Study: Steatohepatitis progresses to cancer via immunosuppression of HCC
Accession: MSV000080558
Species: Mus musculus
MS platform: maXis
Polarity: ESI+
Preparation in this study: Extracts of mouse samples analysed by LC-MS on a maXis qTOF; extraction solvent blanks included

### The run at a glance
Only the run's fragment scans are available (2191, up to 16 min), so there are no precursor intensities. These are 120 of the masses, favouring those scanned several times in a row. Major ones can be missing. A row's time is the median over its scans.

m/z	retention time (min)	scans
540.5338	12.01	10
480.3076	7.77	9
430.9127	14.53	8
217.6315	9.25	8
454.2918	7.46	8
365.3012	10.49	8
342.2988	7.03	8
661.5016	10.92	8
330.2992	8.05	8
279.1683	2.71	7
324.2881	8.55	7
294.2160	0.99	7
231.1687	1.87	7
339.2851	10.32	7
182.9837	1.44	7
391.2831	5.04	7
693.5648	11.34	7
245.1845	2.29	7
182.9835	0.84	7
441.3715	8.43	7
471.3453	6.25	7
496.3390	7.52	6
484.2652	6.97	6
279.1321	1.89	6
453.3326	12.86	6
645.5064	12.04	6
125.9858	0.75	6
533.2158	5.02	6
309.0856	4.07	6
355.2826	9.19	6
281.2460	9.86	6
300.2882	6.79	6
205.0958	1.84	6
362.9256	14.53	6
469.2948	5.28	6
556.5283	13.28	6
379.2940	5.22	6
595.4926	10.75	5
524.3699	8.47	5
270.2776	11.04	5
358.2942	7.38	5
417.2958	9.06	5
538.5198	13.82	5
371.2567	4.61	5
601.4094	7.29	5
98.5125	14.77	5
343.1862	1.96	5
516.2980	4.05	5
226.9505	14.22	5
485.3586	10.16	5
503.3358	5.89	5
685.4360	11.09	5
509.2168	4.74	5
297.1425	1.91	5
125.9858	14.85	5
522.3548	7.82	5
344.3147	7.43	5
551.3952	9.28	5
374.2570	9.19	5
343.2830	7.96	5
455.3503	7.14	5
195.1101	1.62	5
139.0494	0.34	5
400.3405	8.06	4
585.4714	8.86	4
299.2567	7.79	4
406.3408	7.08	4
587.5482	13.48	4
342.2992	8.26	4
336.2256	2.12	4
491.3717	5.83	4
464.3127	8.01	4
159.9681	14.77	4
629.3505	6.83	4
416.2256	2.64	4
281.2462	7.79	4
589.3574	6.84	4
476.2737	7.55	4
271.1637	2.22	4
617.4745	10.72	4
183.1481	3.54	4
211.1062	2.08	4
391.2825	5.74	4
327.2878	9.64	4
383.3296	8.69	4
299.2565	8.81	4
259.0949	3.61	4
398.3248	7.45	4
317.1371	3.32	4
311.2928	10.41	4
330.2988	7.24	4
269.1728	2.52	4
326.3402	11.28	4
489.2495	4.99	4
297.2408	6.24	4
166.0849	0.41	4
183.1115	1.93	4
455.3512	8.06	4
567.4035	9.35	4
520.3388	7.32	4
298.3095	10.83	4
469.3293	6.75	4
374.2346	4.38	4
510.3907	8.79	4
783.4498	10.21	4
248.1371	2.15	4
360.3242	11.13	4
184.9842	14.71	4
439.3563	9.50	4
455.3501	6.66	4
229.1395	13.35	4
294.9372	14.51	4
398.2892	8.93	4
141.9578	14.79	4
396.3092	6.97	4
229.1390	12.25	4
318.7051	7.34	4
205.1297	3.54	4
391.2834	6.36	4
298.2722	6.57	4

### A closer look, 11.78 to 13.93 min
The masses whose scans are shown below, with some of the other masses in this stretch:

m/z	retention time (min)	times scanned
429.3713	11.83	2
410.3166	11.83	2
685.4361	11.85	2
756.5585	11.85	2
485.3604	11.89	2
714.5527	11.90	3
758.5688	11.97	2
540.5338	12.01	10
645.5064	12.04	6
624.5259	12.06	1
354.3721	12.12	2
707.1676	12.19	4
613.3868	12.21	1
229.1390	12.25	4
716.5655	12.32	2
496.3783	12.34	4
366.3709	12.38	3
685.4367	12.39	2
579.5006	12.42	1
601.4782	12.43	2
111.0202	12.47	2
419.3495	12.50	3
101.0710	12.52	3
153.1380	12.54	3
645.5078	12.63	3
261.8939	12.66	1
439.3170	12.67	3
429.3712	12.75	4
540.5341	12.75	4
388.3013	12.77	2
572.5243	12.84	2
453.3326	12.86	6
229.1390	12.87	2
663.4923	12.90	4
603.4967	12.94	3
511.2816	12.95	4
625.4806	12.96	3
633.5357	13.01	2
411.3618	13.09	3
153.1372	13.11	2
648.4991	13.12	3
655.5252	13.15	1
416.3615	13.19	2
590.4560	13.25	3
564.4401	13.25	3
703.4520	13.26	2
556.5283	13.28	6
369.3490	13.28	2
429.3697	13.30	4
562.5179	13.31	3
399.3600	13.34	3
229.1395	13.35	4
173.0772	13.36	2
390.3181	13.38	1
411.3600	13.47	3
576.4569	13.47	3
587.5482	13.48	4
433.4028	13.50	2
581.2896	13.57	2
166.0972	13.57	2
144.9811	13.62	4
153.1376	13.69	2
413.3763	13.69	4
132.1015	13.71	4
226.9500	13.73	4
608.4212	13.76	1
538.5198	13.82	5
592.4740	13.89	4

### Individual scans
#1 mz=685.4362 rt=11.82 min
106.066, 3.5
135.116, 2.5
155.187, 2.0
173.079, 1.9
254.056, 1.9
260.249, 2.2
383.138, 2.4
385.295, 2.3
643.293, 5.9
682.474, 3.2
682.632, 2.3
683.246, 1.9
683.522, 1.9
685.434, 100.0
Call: Ion formula C42H63NaO4P+; adduct and structure open. This ion alone may not settle the call.

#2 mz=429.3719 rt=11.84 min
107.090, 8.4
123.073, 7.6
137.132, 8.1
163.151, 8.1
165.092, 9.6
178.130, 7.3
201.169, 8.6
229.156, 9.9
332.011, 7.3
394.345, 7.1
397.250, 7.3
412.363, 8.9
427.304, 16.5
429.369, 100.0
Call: Best ion formula, uncertain: C29H49O2+.

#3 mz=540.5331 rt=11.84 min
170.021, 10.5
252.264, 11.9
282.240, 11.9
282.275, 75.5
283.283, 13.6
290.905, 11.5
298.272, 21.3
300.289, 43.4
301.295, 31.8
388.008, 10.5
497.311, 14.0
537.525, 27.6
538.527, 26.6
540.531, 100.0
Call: Best ion formula, uncertain: C34H70NO3+. A better scan would help confirm this.

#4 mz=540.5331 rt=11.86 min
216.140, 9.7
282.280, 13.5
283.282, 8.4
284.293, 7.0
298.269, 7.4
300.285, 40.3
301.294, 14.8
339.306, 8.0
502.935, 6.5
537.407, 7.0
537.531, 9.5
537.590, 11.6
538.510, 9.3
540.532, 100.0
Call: Best ion formula, uncertain: C34H70NO3+. A better scan would help confirm this.

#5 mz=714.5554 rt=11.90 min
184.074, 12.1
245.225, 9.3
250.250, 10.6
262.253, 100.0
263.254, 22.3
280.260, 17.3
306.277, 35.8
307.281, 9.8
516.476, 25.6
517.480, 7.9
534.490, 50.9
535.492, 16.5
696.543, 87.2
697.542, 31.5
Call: Tentatively the lipid HexCer 34:2;O3 (C40H75NO9, [M+H]+). A better scan would help confirm this. (p = 0.64).
Peak formulas, by exact mass:
- 696.543 = C40H74NO8+
- 534.490 = C34H64NO3+
- 516.476 = C34H62NO2+
- 306.277 = C20H36NO+
- 280.260 = C18H34NO+
- 262.253 = C18H32N+
- 250.250 = C17H32N+
- 245.225 = C18H29+

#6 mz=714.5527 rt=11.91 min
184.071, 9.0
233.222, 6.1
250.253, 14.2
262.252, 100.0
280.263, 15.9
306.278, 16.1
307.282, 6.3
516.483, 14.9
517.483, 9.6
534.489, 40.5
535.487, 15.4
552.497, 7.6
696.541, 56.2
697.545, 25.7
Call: Tentatively the lipid HexCer 34:2;O3 (C40H75NO9, [M+H]+). (p = 0.59).
Peak formulas, by exact mass:
- 696.541 = C40H74NO8+
- 552.497 = C34H66NO4+
- 535.487 = C38H63O+
- 534.489 = C34H64NO3+
- 517.483 = C31H65O5+
- 306.278 = C20H36NO+
- 280.263 = C18H34NO+
- 262.252 = C18H32N+
- 250.253 = C17H32N+

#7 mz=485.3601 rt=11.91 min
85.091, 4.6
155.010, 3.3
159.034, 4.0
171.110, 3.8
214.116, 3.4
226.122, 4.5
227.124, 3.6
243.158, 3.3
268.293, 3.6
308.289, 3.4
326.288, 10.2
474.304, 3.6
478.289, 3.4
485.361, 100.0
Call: Best ion formula, uncertain: C29H50NaO4+. This ion alone may not settle the call.

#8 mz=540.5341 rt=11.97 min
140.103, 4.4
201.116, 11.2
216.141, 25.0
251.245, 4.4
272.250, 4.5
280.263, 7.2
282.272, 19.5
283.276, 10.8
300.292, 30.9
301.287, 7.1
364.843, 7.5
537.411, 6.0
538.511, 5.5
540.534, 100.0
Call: Best ion formula, uncertain: C34H70NO3+. A better scan would help confirm this.

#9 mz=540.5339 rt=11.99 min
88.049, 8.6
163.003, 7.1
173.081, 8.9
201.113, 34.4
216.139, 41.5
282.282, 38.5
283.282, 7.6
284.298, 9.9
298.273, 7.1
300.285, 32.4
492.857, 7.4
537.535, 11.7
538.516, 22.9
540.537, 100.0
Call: Best ion formula, uncertain: C34H70NO3+. A better scan would help confirm this.

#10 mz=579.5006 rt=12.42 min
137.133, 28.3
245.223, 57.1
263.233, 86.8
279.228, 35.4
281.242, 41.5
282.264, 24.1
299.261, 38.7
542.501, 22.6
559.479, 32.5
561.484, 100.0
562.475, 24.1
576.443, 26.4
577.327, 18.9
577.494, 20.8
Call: Best ion formula, uncertain: C36H67O5+. A better scan would help confirm this.

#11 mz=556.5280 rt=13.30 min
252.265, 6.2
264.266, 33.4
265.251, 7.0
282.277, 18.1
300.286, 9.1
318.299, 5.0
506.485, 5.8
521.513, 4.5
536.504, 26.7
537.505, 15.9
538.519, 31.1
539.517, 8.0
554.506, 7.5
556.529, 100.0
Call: Tentatively the lipid Cer 34:0;O3 (C34H69NO4, [M+H]+). (p = 0.69).
Peak formulas, by exact mass:
- 556.529 = C34H70NO4+ (precursor)
- 538.519 = C34H68NO3+
- 318.299 = C18H40NO3+
- 300.286 = C18H38NO2+
- 282.277 = C18H36NO+
- 265.251 = C18H33O+
- 264.266 = C18H34N+

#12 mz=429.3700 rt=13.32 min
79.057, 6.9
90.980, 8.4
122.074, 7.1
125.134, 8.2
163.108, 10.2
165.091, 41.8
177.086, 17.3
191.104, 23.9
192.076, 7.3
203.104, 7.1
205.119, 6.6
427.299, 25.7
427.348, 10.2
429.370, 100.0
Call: Best ion formula, uncertain: C29H49O2+.

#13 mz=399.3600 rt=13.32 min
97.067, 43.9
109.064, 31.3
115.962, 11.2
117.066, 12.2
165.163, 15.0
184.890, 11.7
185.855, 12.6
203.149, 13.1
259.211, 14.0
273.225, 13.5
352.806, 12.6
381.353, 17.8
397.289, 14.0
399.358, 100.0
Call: Best ion formula, uncertain: C28H47O+.

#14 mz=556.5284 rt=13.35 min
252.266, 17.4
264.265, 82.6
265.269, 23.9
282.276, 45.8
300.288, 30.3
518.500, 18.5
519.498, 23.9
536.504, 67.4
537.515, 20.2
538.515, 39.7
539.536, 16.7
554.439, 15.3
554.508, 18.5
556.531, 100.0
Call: Probably Cer 34:0;O3, C34H69NO4, as [M+H]+. (p = 0.79).
Peak formulas, by exact mass:
- 556.531 = C34H70NO4+ (precursor)
- 538.515 = C34H68NO3+
- 300.288 = C18H38NO2+
- 282.276 = C18H36NO+
- 264.265 = C18H34N+
- 252.266 = C17H34N+

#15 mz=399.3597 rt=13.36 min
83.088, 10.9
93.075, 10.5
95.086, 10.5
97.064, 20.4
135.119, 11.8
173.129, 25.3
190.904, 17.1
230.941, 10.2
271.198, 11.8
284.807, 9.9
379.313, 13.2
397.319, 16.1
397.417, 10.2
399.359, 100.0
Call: Ion formula C28H47O+; adduct and structure open. A better scan would help confirm this.

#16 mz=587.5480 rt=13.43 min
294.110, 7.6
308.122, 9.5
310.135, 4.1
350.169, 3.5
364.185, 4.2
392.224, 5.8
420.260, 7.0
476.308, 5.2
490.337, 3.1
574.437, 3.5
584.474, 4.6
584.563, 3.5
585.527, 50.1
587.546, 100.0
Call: Ion formula C36H72N2NaO2+; adduct and structure open. This ion alone may not settle the call.

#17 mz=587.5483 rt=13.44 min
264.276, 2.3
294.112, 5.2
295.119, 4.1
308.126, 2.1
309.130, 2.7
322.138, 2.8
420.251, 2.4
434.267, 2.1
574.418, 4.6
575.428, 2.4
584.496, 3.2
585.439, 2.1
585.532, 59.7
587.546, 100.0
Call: Ion formula C36H72N2NaO2+; adduct and structure open. This ion alone may not settle the call.

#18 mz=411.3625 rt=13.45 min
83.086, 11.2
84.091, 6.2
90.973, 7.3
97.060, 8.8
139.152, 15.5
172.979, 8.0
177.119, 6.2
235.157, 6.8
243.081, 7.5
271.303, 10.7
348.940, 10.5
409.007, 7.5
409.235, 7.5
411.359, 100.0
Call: Best ion formula, uncertain: C29H47O+. A better scan would help confirm this.

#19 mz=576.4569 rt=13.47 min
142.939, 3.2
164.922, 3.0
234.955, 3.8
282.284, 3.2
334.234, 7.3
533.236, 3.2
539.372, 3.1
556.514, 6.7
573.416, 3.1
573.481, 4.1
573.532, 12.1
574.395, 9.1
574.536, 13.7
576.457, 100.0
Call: Best ion formula, uncertain: C33H63NNaO5+. This ion alone may not settle the call.

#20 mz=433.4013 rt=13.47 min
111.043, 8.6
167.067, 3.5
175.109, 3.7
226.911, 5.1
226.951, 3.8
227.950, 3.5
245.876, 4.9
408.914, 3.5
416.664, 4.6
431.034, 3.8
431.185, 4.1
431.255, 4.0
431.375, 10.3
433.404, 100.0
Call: Ion formula C29H53O2+; adduct and structure open. A better scan would help confirm this.

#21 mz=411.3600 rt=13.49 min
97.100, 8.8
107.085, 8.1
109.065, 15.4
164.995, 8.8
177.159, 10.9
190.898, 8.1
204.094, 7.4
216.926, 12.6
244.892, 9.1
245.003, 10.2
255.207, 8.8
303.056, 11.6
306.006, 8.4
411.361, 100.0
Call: Best ion formula, uncertain: C29H47O+. A better scan would help confirm this.

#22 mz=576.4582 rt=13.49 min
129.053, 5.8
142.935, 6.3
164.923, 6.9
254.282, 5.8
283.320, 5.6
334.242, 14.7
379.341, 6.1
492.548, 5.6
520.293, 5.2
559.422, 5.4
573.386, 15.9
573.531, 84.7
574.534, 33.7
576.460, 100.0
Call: Ion formula C33H63NNaO5+; adduct and structure open. This ion alone may not settle the call. Some main peaks are unassigned, so the spectrum may be mixed.

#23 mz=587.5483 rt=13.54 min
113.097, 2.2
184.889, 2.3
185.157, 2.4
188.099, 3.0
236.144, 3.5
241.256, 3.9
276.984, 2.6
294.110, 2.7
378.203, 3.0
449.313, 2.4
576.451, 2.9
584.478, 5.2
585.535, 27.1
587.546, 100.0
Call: Ion formula C36H72N2NaO2+; adduct and structure open. This ion alone may not settle the call.

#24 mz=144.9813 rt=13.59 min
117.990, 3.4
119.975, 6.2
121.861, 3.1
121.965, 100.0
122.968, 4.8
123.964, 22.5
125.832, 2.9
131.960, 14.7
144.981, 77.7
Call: Reads as inorganic or metal-containing ion. (p = 0.80)

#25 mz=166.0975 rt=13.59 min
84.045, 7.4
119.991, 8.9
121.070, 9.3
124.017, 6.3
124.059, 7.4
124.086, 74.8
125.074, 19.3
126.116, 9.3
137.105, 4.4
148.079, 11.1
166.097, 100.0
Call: C8H12N3O+; most likely C8H11N3O as [M+H]+. No structure assigned. A better scan would help confirm this. (p = 0.86).
Peak formulas, by exact mass:
- 166.097 = C8H12N3O+ (precursor)
- 124.086 = C6H10N3+
- 84.045 = C4H6NO+
Possible structures for C8H11N3O [M+H]+ (probability):
- CC(=O)Nc1cnc(C)nc1C (in silico), p=6%
- N-(2,5-dimethylpyrimidin-4-yl)acetamide, CC(=O)Nc1nc(C)ncc1C (in silico), p=5%
- N-(4,6-dimethylpyrimidin-2-yl)acetamide, CC(=O)Nc1nc(C)cc(C)n1, p=5%
- 1-(4,6-dimethyl-1,3,5-triazin-2-yl)propan-2-one, CC(=O)Cc1nc(C)nc(C)n1, p=5%
- something else, p=79%

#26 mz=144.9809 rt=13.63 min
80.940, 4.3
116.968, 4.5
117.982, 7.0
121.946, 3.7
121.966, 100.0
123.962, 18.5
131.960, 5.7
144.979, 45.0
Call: Reads as inorganic or metal-containing ion. (p = 0.80)

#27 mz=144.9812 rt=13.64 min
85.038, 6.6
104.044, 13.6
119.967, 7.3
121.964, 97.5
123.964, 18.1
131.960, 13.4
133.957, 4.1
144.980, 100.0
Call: Ion formula C2H7ClO3P+; adduct and structure open. A better scan would help confirm this. Some main peaks are unassigned, so the spectrum may be mixed.

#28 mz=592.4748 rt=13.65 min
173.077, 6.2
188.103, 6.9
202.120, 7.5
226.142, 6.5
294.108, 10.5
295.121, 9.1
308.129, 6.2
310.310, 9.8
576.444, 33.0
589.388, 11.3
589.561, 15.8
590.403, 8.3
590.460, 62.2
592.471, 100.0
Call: Tentative formulas, best first: C32H66NO8+ 0.20. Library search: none.

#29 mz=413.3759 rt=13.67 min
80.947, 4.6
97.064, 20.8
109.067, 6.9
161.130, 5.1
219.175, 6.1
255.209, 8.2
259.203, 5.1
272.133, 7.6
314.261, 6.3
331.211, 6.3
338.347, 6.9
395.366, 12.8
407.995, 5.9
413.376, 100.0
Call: Best ion formula, uncertain: C29H49O+.

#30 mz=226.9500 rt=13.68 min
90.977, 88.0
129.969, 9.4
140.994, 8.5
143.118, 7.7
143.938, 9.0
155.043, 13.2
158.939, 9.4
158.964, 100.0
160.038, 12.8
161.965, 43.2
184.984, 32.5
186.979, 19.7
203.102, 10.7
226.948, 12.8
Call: Reads as salt cluster ion. (p = 0.80)

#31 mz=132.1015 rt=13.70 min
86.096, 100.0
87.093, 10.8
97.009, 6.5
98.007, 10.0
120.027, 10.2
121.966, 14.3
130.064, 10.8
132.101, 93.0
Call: C6H14NO2+; most likely C6H13NO2 as [M+H]+. No structure assigned. A better scan would help confirm this. (p = 0.83).
Peak formulas, by exact mass:
- 132.101 = C6H14NO2+ (precursor)
- 86.096 = C5H12N+
Possible structures for C6H13NO2 [M+H]+ (probability):
- Isoleucine, CCC(C)C(N)C(=O)O, p=27%
- Leucine, CC(C)CC(N)C(=O)O, p=4%
- something else, p=69%

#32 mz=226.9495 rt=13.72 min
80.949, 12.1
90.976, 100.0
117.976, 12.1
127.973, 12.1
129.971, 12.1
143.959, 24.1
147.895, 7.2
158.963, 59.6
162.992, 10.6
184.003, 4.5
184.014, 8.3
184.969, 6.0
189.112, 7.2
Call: Reads as salt cluster ion. (p = 0.97)

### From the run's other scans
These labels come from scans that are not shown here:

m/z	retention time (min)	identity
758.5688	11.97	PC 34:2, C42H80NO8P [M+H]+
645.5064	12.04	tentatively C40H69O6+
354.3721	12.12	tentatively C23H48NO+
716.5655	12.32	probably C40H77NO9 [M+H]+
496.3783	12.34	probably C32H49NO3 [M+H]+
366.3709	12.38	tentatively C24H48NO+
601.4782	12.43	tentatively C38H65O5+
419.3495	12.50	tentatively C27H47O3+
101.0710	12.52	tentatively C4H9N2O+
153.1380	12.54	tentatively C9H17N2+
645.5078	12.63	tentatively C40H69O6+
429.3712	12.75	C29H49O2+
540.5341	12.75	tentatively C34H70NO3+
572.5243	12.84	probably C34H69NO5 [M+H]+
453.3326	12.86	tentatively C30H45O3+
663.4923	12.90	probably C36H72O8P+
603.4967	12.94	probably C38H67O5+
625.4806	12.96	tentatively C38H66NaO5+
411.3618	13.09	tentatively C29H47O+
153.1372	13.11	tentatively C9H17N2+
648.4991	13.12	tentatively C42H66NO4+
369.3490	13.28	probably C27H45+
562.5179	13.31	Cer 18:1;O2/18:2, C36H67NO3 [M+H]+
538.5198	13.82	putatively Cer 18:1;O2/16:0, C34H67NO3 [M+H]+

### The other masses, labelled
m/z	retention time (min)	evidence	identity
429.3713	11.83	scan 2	tentatively C29H49O2+
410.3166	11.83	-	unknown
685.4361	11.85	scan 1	probably C42H63NaO4P+
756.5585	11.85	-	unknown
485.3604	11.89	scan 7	tentatively C29H50NaO4+
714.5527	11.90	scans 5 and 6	tentatively HexCer 34:2;O3, C40H75NO9 [M+H]+
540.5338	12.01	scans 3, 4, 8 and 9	tentatively C34H70NO3+
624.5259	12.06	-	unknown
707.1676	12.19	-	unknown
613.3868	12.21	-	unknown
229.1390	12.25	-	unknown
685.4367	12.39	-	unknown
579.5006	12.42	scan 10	tentatively C36H67O5+
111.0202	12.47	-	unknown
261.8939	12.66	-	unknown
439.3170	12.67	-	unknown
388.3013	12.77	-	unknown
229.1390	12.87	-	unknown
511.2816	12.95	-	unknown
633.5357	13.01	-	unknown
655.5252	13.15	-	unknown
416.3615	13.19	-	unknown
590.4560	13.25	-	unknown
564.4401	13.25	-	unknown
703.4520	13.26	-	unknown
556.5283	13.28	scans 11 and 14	likely Cer 34:0;O3, C34H69NO4 [M+H]+
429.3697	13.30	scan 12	tentatively C29H49O2+
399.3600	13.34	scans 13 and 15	tentatively C28H47O+
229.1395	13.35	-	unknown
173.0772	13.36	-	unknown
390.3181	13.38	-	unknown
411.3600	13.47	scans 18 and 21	tentatively C29H47O+
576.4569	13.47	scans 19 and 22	tentatively C33H63NNaO5+
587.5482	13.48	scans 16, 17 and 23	probably C36H72N2NaO2+
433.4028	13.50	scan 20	probably C29H53O2+
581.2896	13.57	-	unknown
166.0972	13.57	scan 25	probably C8H11N3O [M+H]+
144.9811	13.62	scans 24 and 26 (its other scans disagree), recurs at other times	probably an inorganic or metal-containing ion (perhaps background, or a peak's tail)
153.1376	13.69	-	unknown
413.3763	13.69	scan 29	tentatively C29H49O+
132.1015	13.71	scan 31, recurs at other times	probably C6H13NO2 [M+H]+ (perhaps background, or a peak's tail)
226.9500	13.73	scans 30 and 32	probably a salt cluster ion
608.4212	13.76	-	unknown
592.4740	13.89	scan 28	unknown